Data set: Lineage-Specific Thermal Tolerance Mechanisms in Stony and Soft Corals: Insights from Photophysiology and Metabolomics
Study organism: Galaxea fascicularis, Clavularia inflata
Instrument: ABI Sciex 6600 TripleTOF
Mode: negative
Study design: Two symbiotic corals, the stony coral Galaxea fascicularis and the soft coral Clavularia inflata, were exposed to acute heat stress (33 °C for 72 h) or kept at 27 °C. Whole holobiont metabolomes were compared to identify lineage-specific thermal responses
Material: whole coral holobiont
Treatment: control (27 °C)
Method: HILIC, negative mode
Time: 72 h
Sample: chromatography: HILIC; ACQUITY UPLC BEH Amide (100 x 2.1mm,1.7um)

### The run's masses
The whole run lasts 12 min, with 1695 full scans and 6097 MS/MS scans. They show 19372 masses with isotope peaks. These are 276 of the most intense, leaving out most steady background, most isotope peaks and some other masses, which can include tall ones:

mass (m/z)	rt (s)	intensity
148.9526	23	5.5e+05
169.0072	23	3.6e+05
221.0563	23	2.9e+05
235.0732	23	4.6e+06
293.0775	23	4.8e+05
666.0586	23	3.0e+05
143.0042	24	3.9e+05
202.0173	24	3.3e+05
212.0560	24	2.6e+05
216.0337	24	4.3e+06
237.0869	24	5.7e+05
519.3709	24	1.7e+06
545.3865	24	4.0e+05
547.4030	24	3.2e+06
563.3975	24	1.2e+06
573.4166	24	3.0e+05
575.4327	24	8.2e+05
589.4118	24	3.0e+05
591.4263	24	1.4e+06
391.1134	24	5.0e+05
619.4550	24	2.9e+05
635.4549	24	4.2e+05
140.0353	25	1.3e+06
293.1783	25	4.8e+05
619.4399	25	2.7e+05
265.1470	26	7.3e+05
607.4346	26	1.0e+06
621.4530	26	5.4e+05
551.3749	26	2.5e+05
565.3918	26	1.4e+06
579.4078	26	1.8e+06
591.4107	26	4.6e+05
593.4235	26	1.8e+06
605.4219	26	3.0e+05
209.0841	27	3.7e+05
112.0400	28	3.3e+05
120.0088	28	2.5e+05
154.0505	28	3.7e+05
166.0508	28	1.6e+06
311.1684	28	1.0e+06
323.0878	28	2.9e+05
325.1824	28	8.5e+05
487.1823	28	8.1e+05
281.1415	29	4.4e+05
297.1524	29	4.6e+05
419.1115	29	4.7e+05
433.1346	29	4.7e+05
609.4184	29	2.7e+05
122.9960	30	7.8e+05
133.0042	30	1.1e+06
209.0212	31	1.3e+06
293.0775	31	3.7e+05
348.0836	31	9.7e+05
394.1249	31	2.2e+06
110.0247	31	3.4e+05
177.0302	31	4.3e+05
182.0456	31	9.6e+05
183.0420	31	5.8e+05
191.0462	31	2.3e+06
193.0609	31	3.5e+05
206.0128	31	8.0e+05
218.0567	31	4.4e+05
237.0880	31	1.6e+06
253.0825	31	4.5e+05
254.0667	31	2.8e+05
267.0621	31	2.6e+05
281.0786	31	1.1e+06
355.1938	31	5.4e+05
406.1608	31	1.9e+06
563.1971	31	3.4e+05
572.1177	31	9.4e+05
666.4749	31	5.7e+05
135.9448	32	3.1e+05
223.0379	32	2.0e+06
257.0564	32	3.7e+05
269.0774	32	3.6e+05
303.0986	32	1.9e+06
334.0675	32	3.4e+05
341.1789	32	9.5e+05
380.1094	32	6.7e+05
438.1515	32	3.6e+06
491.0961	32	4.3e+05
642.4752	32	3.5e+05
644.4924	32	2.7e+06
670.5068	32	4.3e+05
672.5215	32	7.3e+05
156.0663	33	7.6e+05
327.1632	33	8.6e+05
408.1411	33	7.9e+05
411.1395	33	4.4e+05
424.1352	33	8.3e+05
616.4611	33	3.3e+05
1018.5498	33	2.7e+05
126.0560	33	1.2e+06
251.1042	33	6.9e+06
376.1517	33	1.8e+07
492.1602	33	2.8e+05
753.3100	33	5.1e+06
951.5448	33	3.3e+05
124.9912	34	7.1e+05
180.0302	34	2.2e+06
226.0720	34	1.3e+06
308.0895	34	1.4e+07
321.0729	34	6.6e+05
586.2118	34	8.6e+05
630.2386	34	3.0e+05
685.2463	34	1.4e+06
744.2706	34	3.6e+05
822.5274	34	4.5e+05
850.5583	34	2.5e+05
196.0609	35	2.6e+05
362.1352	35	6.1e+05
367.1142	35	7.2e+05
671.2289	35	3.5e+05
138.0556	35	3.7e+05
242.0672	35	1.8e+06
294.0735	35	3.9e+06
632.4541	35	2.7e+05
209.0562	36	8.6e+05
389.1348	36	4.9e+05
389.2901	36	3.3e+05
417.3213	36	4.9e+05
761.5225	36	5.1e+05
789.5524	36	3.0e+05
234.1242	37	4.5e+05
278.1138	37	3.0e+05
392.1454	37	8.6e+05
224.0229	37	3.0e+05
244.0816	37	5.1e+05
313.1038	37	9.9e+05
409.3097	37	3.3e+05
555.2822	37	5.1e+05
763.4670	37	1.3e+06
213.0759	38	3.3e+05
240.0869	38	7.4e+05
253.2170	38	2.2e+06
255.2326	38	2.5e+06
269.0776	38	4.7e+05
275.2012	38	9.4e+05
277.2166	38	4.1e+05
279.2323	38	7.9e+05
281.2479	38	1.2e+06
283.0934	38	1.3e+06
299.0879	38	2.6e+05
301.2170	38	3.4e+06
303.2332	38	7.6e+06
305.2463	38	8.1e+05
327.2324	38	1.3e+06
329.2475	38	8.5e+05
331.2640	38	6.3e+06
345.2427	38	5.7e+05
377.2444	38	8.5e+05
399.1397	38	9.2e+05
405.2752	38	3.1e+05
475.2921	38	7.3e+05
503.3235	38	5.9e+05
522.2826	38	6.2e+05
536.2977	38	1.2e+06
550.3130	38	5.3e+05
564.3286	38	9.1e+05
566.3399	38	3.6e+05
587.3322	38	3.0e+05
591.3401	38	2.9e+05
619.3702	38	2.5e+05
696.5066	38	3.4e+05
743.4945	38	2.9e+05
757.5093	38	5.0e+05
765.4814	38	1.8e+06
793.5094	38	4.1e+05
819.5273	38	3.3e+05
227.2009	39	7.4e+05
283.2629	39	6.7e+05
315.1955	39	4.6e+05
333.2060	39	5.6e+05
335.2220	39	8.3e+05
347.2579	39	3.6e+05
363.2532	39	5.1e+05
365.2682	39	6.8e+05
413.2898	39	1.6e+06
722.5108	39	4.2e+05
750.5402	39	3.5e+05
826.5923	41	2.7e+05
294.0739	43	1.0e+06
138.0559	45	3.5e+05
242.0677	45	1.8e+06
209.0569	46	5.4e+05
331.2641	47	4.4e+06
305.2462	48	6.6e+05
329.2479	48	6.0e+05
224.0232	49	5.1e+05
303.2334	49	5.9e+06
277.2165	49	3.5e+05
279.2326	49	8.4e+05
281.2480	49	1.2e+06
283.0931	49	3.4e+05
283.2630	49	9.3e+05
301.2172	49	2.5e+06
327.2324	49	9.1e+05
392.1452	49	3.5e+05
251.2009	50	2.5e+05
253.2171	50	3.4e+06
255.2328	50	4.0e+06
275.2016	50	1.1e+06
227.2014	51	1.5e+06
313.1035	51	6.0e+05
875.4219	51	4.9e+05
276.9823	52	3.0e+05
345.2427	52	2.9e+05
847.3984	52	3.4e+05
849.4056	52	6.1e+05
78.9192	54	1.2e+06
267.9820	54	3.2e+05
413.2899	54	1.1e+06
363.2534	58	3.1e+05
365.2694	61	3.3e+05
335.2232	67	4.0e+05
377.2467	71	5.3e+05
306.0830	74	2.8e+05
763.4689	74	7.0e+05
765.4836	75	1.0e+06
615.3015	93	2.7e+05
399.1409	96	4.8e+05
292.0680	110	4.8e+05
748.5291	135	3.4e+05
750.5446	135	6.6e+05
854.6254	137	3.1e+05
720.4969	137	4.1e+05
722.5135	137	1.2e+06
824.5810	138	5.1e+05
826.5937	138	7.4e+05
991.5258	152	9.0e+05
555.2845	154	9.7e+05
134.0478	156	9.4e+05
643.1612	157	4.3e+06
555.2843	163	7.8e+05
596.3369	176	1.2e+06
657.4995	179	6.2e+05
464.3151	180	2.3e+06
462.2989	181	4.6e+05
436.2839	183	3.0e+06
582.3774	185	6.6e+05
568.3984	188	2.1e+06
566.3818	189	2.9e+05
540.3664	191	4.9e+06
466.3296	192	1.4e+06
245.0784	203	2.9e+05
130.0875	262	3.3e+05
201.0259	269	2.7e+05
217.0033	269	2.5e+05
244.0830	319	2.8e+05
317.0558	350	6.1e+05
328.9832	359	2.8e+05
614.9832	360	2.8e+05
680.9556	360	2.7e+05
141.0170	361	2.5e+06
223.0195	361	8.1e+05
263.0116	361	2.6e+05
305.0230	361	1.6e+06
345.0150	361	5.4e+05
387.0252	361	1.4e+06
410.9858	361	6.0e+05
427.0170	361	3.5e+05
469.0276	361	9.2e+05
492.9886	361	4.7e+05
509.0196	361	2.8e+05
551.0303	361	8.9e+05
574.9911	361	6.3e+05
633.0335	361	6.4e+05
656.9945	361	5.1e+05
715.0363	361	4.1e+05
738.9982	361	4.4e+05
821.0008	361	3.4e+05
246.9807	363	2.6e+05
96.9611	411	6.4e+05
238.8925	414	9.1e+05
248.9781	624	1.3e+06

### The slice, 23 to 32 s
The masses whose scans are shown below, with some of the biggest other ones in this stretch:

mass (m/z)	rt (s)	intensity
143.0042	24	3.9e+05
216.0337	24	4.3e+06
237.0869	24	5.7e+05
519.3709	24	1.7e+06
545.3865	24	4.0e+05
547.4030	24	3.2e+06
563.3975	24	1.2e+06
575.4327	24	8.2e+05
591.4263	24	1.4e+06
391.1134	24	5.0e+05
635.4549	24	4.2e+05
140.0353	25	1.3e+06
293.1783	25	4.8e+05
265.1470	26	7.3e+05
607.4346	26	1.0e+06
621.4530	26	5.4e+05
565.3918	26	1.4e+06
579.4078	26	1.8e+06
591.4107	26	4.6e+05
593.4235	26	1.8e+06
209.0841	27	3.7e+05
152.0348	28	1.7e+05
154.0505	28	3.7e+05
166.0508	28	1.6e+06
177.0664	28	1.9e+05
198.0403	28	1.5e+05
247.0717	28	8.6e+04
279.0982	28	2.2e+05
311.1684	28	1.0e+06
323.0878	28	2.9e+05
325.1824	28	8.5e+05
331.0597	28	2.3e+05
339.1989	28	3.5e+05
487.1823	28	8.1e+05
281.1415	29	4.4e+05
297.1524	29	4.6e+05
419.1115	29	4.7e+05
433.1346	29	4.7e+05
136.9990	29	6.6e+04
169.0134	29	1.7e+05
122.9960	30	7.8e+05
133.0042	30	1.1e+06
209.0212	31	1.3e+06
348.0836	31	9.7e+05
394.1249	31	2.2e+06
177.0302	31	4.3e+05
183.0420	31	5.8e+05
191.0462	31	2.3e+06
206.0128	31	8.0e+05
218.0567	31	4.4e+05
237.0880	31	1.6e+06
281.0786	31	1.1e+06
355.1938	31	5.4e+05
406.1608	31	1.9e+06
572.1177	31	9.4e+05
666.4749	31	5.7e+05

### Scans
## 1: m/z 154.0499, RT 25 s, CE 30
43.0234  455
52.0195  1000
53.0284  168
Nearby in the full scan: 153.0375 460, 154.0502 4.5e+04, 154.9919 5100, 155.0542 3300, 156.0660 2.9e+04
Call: Likely formula C7H9NO3 ([M-H]-, ion C7H8NO3-).
Chance of each structure for C7H9NO3 [M-H]-:
  C=C(C#N)C(=O)OC(C)CO (in silico): 7%
  2-methoxyethyl 2-cyanoprop-2-enoate, C=C(C#N)C(=O)OCCOC: 4%
  something else: 89%
Annotated peaks:
  m/z 52.0195 C3H2N-

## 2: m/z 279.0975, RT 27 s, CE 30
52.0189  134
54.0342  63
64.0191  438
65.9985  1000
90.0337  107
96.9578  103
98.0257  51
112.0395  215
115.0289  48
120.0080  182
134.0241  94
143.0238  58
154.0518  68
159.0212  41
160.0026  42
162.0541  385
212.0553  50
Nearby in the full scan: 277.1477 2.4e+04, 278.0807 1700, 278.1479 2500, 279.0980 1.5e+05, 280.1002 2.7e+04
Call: Likely formula C13H16N2O5 ([M-H]-, ion C13H15N2O5-).
Annotated peaks:
  m/z 52.0189 C3H2N-
  m/z 54.0342 C3H4N-
  m/z 64.0191 C4H2N-
  m/z 65.9985 C3NO-
  m/z 90.0337 C6H4N-
  m/z 98.0257 C4H4NO2-
  m/z 112.0395 C5H6NO2-
  m/z 134.0241 C7H4NO2-
  m/z 154.0518 C7H8NO3-
  m/z 162.0541 C9H8NO2-
  m/z 212.0553 C9H10NO5- (C4H5N lost)

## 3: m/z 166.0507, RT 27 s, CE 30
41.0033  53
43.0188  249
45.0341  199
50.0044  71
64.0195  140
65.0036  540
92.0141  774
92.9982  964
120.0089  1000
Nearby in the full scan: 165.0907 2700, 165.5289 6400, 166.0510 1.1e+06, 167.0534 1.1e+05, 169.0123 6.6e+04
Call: Ion formula C8H8NO3-; adduct and structure open.
Annotated peaks:
  m/z 41.0033 C2HO-
  m/z 43.0188 C2H3O-
  m/z 45.0341 C2H5O-
  m/z 50.0044 C3N-
  m/z 64.0195 C4H2N-
  m/z 65.0036 C4HO-

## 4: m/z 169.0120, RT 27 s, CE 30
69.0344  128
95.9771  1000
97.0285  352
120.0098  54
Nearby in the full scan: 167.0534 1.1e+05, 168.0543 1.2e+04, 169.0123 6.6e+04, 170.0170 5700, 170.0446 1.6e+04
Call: Ion formula C7H5O5-; adduct and structure open. This scan alone may not settle the call. Some main peaks are unassigned, so the spectrum may be mixed.

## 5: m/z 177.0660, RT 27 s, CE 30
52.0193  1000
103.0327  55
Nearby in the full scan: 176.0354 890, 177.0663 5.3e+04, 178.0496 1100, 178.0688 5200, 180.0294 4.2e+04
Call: Best ion formula, uncertain: C9H9N2O2-.
Annotated peaks:
  m/z 52.0193 C3H2N-

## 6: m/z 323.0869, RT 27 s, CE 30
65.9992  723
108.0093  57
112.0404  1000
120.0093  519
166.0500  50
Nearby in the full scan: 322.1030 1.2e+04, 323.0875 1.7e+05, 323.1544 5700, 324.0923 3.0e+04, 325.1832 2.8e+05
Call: Best ion formula, uncertain: C14H15N2O7-.
Annotated peaks:
  m/z 65.9992 C3NO-
  m/z 112.0404 C5H6NO2-
  m/z 166.0500 C8H8NO3-

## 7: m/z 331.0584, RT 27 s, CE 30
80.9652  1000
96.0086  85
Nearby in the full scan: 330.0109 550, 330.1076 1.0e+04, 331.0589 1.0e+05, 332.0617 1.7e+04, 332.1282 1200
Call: Best ion formula, uncertain: C12H15N2O7S-.
Annotated peaks:
  m/z 80.9652 HO3S-
  m/z 96.0086 C4H2NO2-

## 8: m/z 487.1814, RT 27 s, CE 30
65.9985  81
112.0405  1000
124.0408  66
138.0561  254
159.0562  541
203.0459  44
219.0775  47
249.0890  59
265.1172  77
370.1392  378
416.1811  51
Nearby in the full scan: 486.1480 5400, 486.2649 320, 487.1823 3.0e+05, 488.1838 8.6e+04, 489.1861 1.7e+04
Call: Tentative formulas, best first: C23H27N4O8-, score 0.11.

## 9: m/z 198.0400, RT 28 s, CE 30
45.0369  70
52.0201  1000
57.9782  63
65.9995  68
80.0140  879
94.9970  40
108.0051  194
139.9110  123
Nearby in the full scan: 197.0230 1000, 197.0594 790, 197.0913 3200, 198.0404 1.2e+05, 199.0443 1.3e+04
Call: Ion formula C8H8NO5-; adduct and structure open.
Annotated peaks:
  m/z 52.0201 C3H2N-
  m/z 65.9995 C3NO-
  m/z 80.0140 C4H2NO-

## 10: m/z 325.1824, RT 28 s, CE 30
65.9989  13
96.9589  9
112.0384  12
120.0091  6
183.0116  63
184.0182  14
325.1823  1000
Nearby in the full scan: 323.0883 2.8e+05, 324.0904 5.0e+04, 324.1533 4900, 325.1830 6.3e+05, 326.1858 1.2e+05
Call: Tentatively Dodecylbenzenesulfonic acid, CCCCCCCCCCCCc1ccc(S(=O)(=O)O)cc1 or a related isomer (C18H30O3S, [M-H]-). Likely class: Benzene and substituted derivatives.
Annotated peaks:
  m/z 183.0116 C8H7O3S-
  m/z 325.1823 C18H29O3S- (precursor)

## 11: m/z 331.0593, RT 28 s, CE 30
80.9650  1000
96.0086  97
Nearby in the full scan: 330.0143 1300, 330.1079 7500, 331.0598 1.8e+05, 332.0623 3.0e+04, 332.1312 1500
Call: Best ion formula, uncertain: C12H15N2O7S-.
Annotated peaks:
  m/z 80.9650 HO3S-
  m/z 96.0086 C4H2NO2-

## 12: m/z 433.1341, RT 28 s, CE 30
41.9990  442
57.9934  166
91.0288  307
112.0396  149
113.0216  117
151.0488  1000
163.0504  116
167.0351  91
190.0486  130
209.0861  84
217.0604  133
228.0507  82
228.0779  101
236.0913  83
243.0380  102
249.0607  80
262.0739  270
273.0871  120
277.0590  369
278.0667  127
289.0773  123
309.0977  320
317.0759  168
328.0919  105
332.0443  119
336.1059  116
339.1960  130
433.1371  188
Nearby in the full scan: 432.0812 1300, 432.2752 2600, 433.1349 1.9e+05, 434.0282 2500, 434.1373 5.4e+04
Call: Tentative formulas, best first: C19H21N4O8-, score 0.22.

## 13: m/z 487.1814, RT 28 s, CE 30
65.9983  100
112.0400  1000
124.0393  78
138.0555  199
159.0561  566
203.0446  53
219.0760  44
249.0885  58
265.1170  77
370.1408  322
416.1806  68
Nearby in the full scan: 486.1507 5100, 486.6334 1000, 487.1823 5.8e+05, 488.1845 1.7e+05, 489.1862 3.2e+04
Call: Tentative formulas, best first: C23H27N4O8-, score 0.12.

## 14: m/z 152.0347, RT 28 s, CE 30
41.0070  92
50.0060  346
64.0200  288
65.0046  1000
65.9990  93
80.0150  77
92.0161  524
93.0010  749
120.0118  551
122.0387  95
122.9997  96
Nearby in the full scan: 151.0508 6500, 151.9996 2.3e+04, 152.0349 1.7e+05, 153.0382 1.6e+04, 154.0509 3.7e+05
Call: Ion formula C7H6NO3-; adduct and structure open. Another ion of the same compound would help confirm this. Some main peaks are unassigned, so the spectrum may be mixed.

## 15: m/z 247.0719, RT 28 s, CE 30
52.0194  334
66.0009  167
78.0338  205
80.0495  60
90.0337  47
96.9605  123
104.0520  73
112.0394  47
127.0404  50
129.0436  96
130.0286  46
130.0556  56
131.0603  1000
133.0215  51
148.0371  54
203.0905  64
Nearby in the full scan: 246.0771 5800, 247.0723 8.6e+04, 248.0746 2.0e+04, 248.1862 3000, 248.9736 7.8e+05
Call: Likely formula C12H12N2O4 ([M-H]-, ion C12H11N2O4-).
Annotated peaks:
  m/z 52.0194 C3H2N-
  m/z 78.0338 C5H4N-
  m/z 80.0495 C5H6N-
  m/z 90.0337 C6H4N-
  m/z 104.0520 C7H6N-
  m/z 112.0394 C5H6NO2-
  m/z 127.0404 C6H7O3-
  m/z 131.0603 C8H7N2-

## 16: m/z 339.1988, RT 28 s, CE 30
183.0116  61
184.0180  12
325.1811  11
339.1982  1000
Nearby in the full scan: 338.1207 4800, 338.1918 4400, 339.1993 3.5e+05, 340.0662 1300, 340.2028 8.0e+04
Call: Likely formula C19H32O3S ([M-H]-, ion C19H31O3S-). Likely class: Benzene and substituted derivatives. This scan alone may not settle the call.
Chance of each structure for C19H32O3S [M-H]-:
  4-tridecylbenzenesulfonic acid, CCCCCCCCCCCCCc1ccc(S(=O)(=O)O)cc1: 45%
  3-tridecylbenzenesulfonic acid, CCCCCCCCCCCCCc1cccc(S(=O)(=O)O)c1: 5%
  something else: 50%
Annotated peaks:
  m/z 183.0116 C8H7O3S-
  m/z 325.1811 C18H29O3S- (CH2 lost)
  m/z 339.1982 C19H31O3S- (precursor)

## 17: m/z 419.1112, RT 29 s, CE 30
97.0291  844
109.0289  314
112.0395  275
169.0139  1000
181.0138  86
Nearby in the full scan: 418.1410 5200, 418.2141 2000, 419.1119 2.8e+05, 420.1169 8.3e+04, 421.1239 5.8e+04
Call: Tentative formulas, best first: C19H19N2O9-, score 0.13.

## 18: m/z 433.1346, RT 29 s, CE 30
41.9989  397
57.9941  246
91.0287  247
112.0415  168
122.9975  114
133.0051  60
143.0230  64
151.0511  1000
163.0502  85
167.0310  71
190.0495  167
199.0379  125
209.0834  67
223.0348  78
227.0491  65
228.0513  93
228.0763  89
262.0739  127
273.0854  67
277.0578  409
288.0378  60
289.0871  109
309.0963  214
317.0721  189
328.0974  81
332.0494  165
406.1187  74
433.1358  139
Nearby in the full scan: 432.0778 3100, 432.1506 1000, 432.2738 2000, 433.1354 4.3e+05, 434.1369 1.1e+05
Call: Low-mass fragments fit 112.0415 C5H6NO2-. Tentative formulas, best first: C19H21N4O8-, score 0.19.

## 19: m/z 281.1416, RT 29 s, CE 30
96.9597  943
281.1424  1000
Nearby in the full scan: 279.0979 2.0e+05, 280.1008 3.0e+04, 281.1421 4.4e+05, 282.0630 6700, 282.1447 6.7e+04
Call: Likely formula C12H26O5S ([M-H]-, ion C12H25O5S-). Likely class: Organic sulfuric acids and derivatives.
Chance of each structure for C12H26O5S [M-H]-:
  12-hydroxydodecyl hydrogen sulfate, O=S(=O)(O)OCCCCCCCCCCCCO: 12%
  2-hydroxydodecyl hydrogen sulfate, CCCCCCCCCCC(O)COS(=O)(=O)O: 6%
  something else: 82%
Annotated peaks:
  m/z 96.9597 HO4S-
  m/z 281.1424 C12H25O5S- (precursor)

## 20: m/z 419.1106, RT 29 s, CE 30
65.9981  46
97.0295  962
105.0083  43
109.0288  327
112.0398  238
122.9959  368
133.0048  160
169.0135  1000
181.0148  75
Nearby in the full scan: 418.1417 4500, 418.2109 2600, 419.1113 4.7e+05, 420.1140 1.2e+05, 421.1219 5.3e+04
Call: Tentative formulas, best first: C19H19N2O9-, score 0.11.

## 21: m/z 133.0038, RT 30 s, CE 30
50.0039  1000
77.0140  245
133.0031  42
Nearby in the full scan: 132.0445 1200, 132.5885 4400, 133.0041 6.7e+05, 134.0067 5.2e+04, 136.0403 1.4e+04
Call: Likely formula C6H2N2O2 ([M-H]-, ion C6HN2O2-).
Annotated peaks:
  m/z 50.0039 C3N- (C3HNO2 lost)
  m/z 77.0140 C4HN2- (C2O2 lost)
  m/z 133.0031 C6HN2O2- (precursor)

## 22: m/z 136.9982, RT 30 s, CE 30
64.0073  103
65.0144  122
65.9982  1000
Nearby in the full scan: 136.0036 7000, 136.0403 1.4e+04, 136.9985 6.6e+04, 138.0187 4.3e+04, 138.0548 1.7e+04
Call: Likely formula C5H2N2O3 ([M-H]-, ion C5HN2O3-).
Chance of each structure for C5H2N2O3 [M-H]-:
  1H-furo[3,4-d]imidazole-4,6-dione, O=C1OC(=O)c2[nH]cnc21: 15%
  something else: 85%
Annotated peaks:
  m/z 65.0144 C3HN2- (C2O3 lost)
  m/z 65.9982 C3NO- (C2HNO2 lost)

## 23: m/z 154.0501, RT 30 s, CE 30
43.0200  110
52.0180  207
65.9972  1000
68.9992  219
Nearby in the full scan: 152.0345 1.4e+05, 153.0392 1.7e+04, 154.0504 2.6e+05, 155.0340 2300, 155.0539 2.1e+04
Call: Likely formula C7H9NO3 ([M-H]-, ion C7H8NO3-).
Annotated peaks:
  m/z 43.0200 C2H3O-
  m/z 52.0180 C3H2N-
  m/z 65.9972 C3NO- (C4H8O2 lost)
  m/z 68.9992 C3HO2- (C4H7NO lost)

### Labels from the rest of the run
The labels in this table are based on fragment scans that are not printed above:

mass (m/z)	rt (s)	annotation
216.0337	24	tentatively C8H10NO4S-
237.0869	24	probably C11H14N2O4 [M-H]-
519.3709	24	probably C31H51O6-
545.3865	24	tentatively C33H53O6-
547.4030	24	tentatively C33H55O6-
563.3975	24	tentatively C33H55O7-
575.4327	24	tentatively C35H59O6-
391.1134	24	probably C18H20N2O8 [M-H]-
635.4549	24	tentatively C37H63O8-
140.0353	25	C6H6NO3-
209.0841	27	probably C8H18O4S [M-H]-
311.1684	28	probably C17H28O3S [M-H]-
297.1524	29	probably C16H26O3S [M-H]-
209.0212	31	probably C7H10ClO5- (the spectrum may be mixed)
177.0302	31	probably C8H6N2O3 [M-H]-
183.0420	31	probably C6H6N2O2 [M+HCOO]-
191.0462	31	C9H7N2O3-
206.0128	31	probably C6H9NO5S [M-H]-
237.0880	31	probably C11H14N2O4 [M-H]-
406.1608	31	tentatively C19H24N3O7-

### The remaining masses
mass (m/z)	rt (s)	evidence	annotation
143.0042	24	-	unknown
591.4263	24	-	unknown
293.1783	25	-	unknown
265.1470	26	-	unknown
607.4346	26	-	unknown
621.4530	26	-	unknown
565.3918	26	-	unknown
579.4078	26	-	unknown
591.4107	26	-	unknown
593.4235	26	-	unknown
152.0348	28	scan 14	probably C7H6NO3- (the spectrum may be mixed)
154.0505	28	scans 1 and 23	probably C7H9NO3 [M-H]-
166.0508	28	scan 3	C8H8NO3-
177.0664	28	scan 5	tentatively C9H9N2O2-
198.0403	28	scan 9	C8H8NO5-
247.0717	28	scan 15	probably C12H12N2O4 [M-H]-
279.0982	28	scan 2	probably C13H16N2O5 [M-H]-
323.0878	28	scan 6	tentatively C14H15N2O7-
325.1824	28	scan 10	tentatively Dodecylbenzenesulfonic acid or an isomer, C18H30O3S [M-H]-, usually a lab contaminant
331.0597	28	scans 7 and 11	tentatively C12H15N2O7S-
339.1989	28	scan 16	probably C19H32O3S [M-H]-
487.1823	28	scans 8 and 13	unknown
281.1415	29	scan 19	probably C12H26O5S [M-H]-
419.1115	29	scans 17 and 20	unknown
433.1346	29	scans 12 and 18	unknown
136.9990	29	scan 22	probably C5H2N2O3 [M-H]-
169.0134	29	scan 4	probably C7H5O5- (the spectrum may be mixed)
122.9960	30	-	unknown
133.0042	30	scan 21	probably C6H2N2O2 [M-H]-
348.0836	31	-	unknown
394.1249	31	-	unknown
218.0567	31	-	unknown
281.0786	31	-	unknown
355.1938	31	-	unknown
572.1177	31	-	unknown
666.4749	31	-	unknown